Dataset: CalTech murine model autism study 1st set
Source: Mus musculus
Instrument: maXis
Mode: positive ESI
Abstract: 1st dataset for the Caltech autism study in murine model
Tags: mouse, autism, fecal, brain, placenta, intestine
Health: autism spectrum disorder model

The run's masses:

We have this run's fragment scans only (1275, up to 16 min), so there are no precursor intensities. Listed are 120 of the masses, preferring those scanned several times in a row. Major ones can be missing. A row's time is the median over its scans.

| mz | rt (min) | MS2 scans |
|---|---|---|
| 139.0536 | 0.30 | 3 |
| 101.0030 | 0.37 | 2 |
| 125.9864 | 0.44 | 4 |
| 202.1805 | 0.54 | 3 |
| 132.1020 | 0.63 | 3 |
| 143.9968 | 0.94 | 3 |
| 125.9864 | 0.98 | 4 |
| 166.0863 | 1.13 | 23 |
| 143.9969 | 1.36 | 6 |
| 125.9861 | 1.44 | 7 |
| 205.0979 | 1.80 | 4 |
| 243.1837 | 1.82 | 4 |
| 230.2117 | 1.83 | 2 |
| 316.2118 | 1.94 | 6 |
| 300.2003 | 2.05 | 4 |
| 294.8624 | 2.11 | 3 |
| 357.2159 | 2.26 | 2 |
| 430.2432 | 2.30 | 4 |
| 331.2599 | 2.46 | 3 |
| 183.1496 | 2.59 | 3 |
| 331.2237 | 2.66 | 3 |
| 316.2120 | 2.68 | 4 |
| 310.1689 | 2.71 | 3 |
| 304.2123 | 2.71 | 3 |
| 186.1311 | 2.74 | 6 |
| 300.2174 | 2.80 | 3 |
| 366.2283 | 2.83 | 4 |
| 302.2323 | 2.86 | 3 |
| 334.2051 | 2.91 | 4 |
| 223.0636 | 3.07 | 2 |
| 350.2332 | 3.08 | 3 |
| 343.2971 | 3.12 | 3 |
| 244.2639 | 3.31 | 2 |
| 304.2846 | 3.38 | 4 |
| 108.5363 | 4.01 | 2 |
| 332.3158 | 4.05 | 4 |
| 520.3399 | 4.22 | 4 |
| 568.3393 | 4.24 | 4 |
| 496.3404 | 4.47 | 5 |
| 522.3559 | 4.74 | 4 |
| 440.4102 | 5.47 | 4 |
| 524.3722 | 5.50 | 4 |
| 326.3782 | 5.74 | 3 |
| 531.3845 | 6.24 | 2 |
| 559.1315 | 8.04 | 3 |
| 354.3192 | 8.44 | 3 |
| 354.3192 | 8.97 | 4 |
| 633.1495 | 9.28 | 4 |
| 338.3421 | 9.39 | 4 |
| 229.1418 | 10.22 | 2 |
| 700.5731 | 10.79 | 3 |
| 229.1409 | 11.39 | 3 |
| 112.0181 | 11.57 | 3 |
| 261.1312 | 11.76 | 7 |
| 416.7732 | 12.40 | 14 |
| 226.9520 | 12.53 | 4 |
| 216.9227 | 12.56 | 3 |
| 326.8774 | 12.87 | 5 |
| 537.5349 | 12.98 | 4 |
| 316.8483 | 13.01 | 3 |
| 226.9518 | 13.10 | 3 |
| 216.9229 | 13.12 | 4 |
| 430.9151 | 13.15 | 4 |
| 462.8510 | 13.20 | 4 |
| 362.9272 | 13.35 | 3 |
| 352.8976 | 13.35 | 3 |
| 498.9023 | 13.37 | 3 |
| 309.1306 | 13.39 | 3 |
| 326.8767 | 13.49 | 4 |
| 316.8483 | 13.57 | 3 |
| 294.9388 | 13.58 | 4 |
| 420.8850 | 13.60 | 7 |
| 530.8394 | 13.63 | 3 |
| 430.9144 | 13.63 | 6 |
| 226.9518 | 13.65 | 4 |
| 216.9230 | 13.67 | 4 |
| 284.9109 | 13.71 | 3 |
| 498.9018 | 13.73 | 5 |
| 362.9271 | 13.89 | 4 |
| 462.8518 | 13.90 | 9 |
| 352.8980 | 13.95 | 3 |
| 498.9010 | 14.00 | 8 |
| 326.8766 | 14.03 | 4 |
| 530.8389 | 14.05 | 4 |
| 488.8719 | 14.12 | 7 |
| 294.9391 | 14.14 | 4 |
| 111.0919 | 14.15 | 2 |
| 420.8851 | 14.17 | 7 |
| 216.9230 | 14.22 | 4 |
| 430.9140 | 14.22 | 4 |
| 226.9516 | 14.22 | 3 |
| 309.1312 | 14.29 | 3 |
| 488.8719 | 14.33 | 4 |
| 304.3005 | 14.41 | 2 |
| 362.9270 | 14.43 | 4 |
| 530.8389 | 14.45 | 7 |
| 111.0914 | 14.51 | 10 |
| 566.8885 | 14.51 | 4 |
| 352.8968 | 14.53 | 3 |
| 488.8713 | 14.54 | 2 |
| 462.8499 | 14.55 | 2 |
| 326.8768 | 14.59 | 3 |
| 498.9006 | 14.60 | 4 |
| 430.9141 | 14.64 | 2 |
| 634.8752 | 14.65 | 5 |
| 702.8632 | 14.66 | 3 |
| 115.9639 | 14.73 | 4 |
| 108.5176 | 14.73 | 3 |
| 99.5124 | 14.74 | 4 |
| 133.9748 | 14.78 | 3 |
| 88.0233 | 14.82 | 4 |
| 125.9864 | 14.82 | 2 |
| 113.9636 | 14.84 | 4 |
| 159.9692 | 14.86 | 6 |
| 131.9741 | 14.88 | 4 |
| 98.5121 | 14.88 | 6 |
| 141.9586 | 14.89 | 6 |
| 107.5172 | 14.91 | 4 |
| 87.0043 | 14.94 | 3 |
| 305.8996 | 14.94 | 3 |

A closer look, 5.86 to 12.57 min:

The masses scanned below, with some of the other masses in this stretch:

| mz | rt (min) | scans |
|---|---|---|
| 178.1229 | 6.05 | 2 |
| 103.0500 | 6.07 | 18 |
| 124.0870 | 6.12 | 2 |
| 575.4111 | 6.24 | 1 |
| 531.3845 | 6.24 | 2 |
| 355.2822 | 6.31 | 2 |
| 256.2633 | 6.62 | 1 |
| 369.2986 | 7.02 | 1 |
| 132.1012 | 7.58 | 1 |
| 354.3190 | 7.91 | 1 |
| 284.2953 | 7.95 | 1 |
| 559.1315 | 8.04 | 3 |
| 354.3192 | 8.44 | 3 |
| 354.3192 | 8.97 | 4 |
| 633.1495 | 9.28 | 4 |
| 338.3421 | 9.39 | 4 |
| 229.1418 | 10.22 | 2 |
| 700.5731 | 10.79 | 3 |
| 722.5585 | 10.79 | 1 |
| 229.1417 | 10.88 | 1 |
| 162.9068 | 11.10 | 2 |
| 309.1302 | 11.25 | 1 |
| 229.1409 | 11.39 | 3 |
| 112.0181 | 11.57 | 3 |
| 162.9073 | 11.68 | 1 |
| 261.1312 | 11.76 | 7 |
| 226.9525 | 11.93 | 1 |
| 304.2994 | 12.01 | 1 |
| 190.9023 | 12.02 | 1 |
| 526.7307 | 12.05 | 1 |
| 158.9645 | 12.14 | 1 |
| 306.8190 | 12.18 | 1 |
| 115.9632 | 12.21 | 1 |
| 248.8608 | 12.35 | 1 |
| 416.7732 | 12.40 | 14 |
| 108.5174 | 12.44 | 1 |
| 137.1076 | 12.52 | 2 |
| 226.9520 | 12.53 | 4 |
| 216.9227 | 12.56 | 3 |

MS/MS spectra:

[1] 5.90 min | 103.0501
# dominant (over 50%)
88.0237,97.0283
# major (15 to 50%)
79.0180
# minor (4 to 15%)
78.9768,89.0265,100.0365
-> Tentative composition C3H7N2O2+. This scan alone may not settle the call. Much of the strong signal is not assigned to this ion.

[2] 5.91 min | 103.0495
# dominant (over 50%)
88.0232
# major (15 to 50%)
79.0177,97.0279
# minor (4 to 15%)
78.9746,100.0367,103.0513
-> Tentative composition C3H7N2O2+. This scan alone may not settle the call. Much of the strong signal is not assigned to this ion.

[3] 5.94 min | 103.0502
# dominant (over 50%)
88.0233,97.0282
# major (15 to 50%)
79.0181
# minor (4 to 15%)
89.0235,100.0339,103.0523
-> Tentative composition C3H7N2O2+. This scan alone may not settle the call. Much of the strong signal is not assigned to this ion.

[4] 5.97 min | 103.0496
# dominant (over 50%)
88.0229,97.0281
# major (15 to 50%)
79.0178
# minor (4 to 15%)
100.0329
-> Tentative composition C3H7N2O2+. This scan alone may not settle the call. Much of the strong signal is not assigned to this ion.

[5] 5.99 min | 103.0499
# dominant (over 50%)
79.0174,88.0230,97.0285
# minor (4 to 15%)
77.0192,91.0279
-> Tentative composition C3H7N2O2+. This scan alone may not settle the call. Much of the strong signal is not assigned to this ion.

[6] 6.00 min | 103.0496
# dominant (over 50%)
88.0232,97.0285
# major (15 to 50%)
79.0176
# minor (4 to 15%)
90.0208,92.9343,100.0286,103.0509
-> Tentative composition C3H7N2O2+. This scan alone may not settle the call. Much of the strong signal is not assigned to this ion.

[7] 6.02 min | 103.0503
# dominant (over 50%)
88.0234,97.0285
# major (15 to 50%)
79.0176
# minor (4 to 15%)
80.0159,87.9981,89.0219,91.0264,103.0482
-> Tentative composition C3H7N2O2+. This scan alone may not settle the call. Much of the strong signal is not assigned to this ion.

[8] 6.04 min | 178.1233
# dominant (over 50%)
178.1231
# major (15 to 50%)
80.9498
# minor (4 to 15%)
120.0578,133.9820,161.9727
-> Tentative composition C11H16NO+. This scan alone may not settle the call.

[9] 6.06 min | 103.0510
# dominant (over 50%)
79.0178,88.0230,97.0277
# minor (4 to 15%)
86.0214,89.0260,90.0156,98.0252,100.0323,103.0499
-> Tentative composition C3H7N2O2+. Much of the strong signal is not assigned to this ion.

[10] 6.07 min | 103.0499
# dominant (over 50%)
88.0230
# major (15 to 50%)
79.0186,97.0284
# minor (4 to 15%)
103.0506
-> Tentative composition C3H7N2O2+. This scan alone may not settle the call. Much of the strong signal is not assigned to this ion.

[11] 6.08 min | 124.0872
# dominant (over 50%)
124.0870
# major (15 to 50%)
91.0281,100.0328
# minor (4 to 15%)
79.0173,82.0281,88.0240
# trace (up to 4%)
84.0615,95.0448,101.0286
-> Tentative composition C6H10N3+. This scan alone may not settle the call.

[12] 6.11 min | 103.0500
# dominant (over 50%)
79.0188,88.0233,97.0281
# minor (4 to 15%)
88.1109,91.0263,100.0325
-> Tentative composition C3H7N2O2+. This scan alone may not settle the call. Much of the strong signal is not assigned to this ion.

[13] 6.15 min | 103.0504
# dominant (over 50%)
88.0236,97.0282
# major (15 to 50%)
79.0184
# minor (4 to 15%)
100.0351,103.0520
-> Tentative composition C3H7N2O2+. Much of the strong signal is not assigned to this ion.

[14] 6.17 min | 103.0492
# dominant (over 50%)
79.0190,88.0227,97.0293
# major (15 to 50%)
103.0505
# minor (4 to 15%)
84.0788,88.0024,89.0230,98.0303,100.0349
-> Tentative composition C3H7N2O2+. This scan alone may not settle the call. Much of the strong signal is not assigned to this ion.

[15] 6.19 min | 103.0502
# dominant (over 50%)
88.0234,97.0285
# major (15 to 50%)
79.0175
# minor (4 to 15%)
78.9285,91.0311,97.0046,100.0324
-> Tentative composition C3H7N2O2+. This scan alone may not settle the call. Much of the strong signal is not assigned to this ion.

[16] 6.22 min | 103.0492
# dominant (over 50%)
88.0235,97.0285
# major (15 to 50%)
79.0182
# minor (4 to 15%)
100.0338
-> Tentative composition C3H7N2O2+. This scan alone may not settle the call. Much of the strong signal is not assigned to this ion.

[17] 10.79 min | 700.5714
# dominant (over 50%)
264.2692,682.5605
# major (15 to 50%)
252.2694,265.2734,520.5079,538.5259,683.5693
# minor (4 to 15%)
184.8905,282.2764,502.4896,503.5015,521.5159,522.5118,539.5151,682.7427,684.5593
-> [M+H]+ of HexCer 18:1;O2/16:0, C40H77NO8 (rule-based lipid annotation). Double-bond positions are not determined.
Fragment ions:
- 252.2694 C17H34N+
- 264.2692 C18H34N+
- 282.2764 C18H36NO+
- 520.5079 C34H66NO2+ (C6H12O6 lost)
- 539.5151 C38H67O+
- 682.5605 C40H76NO7+ (H2O lost)

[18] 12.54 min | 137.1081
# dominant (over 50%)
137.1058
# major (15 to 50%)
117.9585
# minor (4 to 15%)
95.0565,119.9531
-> Tentative composition C8H13N2+. This scan alone may not settle the call.

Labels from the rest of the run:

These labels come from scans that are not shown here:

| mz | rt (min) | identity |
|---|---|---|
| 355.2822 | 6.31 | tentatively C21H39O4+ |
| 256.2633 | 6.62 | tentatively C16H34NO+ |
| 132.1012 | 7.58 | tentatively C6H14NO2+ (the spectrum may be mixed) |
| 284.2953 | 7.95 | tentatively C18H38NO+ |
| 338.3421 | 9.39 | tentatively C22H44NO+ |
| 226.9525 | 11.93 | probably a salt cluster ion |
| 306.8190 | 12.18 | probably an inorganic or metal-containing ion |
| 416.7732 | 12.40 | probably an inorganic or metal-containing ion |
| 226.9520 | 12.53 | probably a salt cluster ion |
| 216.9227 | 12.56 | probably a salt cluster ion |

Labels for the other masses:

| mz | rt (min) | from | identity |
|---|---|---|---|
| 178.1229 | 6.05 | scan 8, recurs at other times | tentatively C11H16NO+ (perhaps background, or a peak's tail) |
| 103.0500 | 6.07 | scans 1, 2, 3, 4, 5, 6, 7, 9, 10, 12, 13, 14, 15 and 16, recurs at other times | tentatively C3H7N2O2+ (the spectrum may be mixed) (perhaps background, or a peak's tail) |
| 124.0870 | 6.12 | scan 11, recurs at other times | tentatively C6H10N3+ (perhaps background, or a peak's tail) |
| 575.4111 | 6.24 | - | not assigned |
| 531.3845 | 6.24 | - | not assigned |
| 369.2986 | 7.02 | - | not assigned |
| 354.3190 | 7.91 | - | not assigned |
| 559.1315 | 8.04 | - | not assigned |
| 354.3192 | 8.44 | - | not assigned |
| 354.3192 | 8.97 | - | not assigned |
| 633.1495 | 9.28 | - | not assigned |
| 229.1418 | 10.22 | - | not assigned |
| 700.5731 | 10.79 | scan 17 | HexCer 18:1;O2/16:0, C40H77NO8 [M+H]+ |
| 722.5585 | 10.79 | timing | probably [M+Na]+ of the molecule that gives 700.5731 (HexCer 18:1;O2/16:0) |
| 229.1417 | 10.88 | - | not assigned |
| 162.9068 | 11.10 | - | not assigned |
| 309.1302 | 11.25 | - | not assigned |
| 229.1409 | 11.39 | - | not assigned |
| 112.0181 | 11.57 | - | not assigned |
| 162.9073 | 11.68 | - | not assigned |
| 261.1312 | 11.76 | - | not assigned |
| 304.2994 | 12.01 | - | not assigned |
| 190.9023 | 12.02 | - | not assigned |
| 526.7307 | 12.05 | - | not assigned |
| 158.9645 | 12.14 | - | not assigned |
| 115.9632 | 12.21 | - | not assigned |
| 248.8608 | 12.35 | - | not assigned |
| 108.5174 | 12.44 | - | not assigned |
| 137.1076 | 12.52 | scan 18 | tentatively C8H13N2+ |

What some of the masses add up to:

- At 10.79 min, 2 masses probably come from one molecule, HexCer 18:1;O2/16:0 (C40H77NO8): 700.5731 [M+H]+ and 722.5585 [M+Na]+.